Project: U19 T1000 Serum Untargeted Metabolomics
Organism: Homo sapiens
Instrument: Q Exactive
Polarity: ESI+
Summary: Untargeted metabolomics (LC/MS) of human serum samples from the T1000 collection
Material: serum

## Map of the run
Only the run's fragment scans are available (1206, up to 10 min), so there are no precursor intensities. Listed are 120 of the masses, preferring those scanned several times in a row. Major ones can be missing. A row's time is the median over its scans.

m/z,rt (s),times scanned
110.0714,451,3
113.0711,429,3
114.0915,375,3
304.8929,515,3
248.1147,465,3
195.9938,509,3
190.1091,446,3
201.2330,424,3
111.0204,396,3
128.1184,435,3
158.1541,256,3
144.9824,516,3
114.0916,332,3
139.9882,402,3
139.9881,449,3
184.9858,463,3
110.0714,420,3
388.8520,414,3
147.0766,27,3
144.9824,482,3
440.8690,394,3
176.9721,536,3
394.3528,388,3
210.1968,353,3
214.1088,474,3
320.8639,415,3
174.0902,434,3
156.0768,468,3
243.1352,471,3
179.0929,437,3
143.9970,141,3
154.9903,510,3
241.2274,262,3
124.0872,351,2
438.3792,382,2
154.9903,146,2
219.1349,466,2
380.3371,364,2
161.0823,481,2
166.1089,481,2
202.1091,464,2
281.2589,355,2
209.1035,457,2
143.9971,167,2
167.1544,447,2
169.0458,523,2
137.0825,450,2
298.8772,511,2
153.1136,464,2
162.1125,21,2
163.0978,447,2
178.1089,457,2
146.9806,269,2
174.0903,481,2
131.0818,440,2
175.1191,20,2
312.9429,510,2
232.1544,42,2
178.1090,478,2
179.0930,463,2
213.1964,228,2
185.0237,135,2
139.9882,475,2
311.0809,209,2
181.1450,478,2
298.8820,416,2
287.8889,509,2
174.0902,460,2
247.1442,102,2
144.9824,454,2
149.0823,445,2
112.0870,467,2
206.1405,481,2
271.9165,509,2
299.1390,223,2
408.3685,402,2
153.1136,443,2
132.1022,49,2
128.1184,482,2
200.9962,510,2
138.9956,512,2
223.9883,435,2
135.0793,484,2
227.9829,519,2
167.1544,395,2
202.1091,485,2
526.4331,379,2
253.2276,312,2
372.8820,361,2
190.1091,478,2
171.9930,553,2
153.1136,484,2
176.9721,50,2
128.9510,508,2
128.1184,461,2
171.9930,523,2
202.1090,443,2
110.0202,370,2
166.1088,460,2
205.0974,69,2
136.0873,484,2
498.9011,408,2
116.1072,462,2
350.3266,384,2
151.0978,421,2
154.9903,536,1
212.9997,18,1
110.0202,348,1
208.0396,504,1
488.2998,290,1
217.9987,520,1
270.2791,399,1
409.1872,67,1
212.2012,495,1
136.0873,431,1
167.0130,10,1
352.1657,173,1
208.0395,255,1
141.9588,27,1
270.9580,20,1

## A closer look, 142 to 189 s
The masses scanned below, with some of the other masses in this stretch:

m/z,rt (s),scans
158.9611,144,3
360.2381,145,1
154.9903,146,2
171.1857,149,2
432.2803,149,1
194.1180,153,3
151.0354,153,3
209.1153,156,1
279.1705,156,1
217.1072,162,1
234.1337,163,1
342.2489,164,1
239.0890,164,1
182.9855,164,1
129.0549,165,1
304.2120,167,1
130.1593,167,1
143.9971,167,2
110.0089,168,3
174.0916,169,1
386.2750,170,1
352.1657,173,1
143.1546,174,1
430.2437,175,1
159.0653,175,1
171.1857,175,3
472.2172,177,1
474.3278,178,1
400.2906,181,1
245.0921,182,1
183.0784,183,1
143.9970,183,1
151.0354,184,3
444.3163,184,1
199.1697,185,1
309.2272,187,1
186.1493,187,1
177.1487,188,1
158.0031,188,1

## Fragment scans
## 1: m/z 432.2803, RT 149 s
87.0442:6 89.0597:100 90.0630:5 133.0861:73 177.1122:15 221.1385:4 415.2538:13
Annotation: [M+NH4]+ of C18H38O10, probably Nonaethylene glycol, OCCOCCOCCOCCOCCOCCOCCOCCOCCO. Class: Organooxygen compounds.
Candidates for C18H38O10 [M+NH4]+, with the chance of each:
86% Nonaethylene glycol, OCCOCCOCCOCCOCCOCCOCCOCCOCCO
14% other
Peak formulas, by exact mass:
415.2538 = C18H39O10+ (loss of NH3)
221.1385 = C10H21O5+ (*CCOCCOCCOCCOCCO)
177.1122 = C8H17O4+ (*CCOCCOCCOCCO)
133.0861 = C6H13O3+ (*CCOCCOCCO)
89.0597 = C4H9O2+ (*CCOCCO)
87.0442 = C4H7O2+

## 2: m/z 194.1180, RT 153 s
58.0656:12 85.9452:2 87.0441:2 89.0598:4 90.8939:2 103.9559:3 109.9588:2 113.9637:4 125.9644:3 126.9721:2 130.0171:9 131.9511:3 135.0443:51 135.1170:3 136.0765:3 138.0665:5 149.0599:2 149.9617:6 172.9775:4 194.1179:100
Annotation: Best ion formula, uncertain: C11H16NO2+.
Candidates for C11H16NO2 [M]+, with the chance of each:
39% (3-carboxyphenyl)methyl-trimethylazanium, C[N+](C)(C)Cc1cccc(C(=O)O)c1
5% (4-carboxyphenyl)methyl-trimethylazanium, C[N+](C)(C)Cc1ccc(C(=O)O)cc1
56% other
Peak formulas, by exact mass:
194.1179 = C11H16NO2+ (precursor)
149.0599 = C9H9O2+ (loss of C2H7N)
136.0765 = C8H10NO+ (loss of C3H6O)
135.1170 = C10H15+ (loss of CHNO2)
135.0443 = C8H7O2+ (loss of C3H9N)
87.0441 = C4H7O2+ (loss of C7H9N)
58.0656 = C3H8N+ (loss of C8H8O2)

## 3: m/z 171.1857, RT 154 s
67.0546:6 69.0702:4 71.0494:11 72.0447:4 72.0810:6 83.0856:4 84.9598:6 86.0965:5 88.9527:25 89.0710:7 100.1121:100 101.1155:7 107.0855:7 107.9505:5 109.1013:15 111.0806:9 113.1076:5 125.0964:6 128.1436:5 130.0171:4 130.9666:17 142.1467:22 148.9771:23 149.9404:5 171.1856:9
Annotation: C10H23N2+; most likely C10H22N2 as [M+H]+. No structure assigned.
Peak formulas, by exact mass:
171.1856 = C10H23N2+ (precursor)
128.1436 = C8H18N+ (loss of C2H5N)
113.1076 = C6H13N2+ (loss of C4H10)
100.1121 = C6H14N+ (loss of C4H9N)
86.0965 = C5H12N+ (loss of C5H11N)
83.0856 = C6H11+ (loss of C4H12N2)
72.0810 = C4H10N+ (loss of C6H13N)
69.0702 = C5H9+ (loss of C5H14N2)
67.0546 = C5H7+

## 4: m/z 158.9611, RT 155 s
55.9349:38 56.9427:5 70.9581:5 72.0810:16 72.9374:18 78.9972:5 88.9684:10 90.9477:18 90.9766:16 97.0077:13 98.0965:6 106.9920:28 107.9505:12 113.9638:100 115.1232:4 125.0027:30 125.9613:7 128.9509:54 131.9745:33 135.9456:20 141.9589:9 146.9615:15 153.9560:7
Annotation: Likely inorganic or metal-containing ion.

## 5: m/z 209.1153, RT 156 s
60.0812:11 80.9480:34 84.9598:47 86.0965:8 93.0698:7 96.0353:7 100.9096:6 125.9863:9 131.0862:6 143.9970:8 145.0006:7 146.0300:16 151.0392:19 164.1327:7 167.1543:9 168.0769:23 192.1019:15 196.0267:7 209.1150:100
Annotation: Fragments with one fitting formula: 168.0769 C7H10N3O2+, 93.0698 C7H9+, 86.0965 C5H12N+, 60.0812 C3H10N+.

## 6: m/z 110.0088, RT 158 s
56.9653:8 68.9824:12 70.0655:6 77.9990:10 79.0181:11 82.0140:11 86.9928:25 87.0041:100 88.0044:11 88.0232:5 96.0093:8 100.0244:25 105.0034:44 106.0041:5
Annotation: Reads as magnesium adduct ion (MgC3H4NO2+).

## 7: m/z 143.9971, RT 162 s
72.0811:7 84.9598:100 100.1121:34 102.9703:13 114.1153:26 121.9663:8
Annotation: Unknown.

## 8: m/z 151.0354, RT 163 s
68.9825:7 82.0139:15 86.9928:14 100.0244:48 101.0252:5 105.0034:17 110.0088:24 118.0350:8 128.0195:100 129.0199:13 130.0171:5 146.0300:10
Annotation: Reads as magnesium adduct ion (MgC5H7N2O2+).

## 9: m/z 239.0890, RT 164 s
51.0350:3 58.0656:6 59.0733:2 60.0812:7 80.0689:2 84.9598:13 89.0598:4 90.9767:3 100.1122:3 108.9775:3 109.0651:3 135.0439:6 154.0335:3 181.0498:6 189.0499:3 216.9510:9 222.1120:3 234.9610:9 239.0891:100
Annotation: Ion formula C10H16NaO5+; adduct and structure open. This ion alone may not settle the call.

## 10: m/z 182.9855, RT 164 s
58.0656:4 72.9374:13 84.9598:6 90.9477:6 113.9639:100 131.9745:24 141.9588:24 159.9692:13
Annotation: Likely inorganic or metal-containing ion.

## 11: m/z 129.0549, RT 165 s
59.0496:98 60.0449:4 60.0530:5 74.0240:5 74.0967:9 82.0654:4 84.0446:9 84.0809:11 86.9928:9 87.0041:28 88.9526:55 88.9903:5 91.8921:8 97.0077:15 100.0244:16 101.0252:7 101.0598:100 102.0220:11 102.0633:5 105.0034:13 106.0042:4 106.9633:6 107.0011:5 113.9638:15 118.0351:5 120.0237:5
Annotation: Losses from the precursor: CO to 101.0598. Fragments with one fitting formula: 101.0598 C5H9O2+, 84.0446 C4H6NO+, 59.0496 C3H7O+.

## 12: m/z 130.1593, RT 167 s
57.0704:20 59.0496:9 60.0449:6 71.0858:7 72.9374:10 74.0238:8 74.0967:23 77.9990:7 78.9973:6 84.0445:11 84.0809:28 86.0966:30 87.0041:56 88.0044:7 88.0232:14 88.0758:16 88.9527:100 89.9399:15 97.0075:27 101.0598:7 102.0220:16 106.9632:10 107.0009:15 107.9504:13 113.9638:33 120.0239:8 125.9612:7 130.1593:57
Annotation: Best ion formula, uncertain: C8H20N+. This scan alone may not settle the call. Some main peaks are unassigned, so the spectrum may be mixed.

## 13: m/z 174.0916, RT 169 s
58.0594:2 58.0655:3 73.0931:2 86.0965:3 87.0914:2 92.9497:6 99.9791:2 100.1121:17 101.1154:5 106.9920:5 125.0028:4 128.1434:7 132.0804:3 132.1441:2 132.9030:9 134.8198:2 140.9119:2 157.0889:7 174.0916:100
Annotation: Best ion formula, uncertain: C11H12NO+. This scan alone may not settle the call.

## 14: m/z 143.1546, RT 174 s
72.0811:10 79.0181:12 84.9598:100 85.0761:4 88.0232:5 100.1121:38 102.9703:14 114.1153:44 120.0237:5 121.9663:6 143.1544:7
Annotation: C8H19N2+; most likely C8H18N2 as [M+H]+. No structure assigned. Some main peaks are unassigned, so the spectrum may be mixed.

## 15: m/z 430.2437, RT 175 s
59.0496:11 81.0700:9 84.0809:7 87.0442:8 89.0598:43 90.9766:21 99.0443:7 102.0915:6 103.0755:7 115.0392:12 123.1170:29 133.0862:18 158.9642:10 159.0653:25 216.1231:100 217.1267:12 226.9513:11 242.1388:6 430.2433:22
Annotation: Tentatively COC(=O)CCC(=O)OCCN1C(C)(C)CC(OC(=O)CCC(=O)OC)CC1(C)C (C21H35NO8, [M+H]+).
Candidates for C21H35NO8 [M+H]+, with the chance of each:
66% COC(=O)CCC(=O)OCCN1C(C)(C)CC(OC(=O)CCC(=O)OC)CC1(C)C
34% other
Peak formulas, by exact mass:
430.2433 = C21H36NO8+ (precursor)
242.1388 = C12H20NO4+ (loss of C9H16O4)
216.1231 = C10H18NO4+
159.0653 = C7H11O4+
133.0862 = C6H13O3+
123.1170 = C9H15+
115.0392 = C5H7O3+
103.0755 = C5H11O2+
102.0915 = C5H12NO+
99.0443 = C5H7O2+
89.0598 = C4H9O2+
87.0442 = C4H7O2+
84.0809 = C5H10N+
81.0700 = C6H9+
59.0496 = C3H7O+

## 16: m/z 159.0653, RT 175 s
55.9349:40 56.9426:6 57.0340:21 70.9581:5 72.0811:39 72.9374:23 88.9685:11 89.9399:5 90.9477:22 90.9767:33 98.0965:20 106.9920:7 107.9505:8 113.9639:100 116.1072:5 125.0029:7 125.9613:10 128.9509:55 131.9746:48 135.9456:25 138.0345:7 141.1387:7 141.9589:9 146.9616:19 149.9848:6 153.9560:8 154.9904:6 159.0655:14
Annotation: Ion formula C7H11O4+; adduct and structure open. This scan alone may not settle the call. Some main peaks are unassigned, so the spectrum may be mixed.

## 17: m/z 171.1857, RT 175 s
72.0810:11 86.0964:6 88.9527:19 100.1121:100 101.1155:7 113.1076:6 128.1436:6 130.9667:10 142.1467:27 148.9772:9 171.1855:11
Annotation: C10H23N2+; most likely C10H22N2 as [M+H]+. No structure assigned.
Candidates for C10H22N2 [M+H]+, with the chance of each:
17% N,N,N',N'-tetraethylethene-1,2-diamine, CCN(C=CN(CC)CC)CC
83% other
Peak formulas, by exact mass:
171.1855 = C10H23N2+ (precursor)
128.1436 = C8H18N+ (loss of C2H5N)
113.1076 = C6H13N2+ (loss of C4H10)
100.1121 = C6H14N+ (loss of C4H9N)
86.0964 = C5H12N+ (loss of C5H11N)
72.0810 = C4H10N+ (loss of C6H13N)

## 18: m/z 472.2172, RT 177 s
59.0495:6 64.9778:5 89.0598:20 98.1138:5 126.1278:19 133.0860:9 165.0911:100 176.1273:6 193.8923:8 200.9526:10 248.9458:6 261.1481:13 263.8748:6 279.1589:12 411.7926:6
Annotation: Fragments with one fitting formula: 133.0860 C6H13O3+, 126.1278 C8H16N+, 89.0598 C4H9O2+, 59.0495 C3H7O+. Formula candidates: C22H34NO10+ 0.22.

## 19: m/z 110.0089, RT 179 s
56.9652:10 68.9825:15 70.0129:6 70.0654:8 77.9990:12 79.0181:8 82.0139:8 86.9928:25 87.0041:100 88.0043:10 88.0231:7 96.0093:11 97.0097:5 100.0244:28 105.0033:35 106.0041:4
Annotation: Reads as magnesium adduct ion (MgC3H4NO2+).

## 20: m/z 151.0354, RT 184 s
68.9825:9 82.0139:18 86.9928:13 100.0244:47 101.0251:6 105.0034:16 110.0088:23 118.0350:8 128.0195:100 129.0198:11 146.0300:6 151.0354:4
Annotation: Reads as magnesium adduct ion (MgC5H7N2O2+).

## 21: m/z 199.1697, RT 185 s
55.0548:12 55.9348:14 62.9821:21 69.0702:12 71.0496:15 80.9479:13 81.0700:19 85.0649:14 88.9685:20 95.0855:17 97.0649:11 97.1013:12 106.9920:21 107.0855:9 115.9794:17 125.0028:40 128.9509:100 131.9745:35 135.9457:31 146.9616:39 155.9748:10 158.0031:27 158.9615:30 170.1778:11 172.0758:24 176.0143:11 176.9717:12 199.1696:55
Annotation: C12H23O2+; most likely C12H22O2 as [M+H]+. No structure assigned. Some main peaks are unassigned, so the spectrum may be mixed.

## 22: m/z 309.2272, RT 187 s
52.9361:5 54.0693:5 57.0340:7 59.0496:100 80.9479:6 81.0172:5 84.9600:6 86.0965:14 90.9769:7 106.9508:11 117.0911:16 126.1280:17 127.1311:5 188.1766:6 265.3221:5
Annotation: Fragments with one fitting formula: 126.1280 C8H16N+, 117.0911 C6H13O2+, 86.0965 C5H12N+, 59.0496 C3H7O+, 57.0340 C3H5O+.

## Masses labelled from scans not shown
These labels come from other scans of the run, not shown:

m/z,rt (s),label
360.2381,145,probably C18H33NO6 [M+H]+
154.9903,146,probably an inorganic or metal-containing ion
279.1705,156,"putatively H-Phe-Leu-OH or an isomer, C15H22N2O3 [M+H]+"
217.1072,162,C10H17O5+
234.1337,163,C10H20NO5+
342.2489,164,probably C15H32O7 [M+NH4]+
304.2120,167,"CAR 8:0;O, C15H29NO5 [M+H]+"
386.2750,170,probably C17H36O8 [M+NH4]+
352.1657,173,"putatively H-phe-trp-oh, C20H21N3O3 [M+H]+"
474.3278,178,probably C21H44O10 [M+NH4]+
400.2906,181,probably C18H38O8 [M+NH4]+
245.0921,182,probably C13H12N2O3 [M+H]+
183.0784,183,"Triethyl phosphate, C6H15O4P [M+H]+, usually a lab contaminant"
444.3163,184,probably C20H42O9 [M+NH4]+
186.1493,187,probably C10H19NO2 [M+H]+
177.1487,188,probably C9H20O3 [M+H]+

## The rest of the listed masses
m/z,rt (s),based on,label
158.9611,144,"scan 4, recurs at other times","probably an inorganic or metal-containing ion (perhaps background, or a peak's tail)"
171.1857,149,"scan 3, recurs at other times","probably C10H22N2 [M+H]+ (perhaps background, or a peak's tail)"
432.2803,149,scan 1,"likely Nonaethylene glycol, C18H38O10 [M+NH4]+, usually a lab contaminant"
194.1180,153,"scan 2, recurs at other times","tentatively C11H16NO2+ (perhaps background, or a peak's tail)"
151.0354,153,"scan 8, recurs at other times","probably a magnesium adduct ion (perhaps background, or a peak's tail)"
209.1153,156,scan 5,unlabelled
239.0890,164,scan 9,probably C10H16NaO5+
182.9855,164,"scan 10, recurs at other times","probably an inorganic or metal-containing ion (perhaps background, or a peak's tail)"
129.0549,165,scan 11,unlabelled
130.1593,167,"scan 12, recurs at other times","tentatively C8H20N+ (the spectrum may be mixed) (perhaps background, or a peak's tail)"
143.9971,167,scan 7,unlabelled
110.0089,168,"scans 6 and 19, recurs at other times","probably a magnesium adduct ion (perhaps background, or a peak's tail)"
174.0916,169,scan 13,tentatively C11H12NO+
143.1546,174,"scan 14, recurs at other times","probably C8H18N2 [M+H]+ (the spectrum may be mixed) (perhaps background, or a peak's tail)"
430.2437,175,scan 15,"tentatively COC(=O)CCC(=O)OCCN1C(C)(C)CC(OC(=O)CCC(=O)OC)CC1(C)C, C21H35NO8 [M+H]+, usually a lab contaminant"
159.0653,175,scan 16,probably C7H11O4+ (the spectrum may be mixed)
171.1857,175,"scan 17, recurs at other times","probably C10H22N2 [M+H]+ (perhaps background, or a peak's tail)"
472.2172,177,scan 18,unlabelled
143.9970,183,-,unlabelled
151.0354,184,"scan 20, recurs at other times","probably a magnesium adduct ion (perhaps background, or a peak's tail)"
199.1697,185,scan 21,probably C12H22O2 [M+H]+ (the spectrum may be mixed)
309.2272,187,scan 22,unlabelled
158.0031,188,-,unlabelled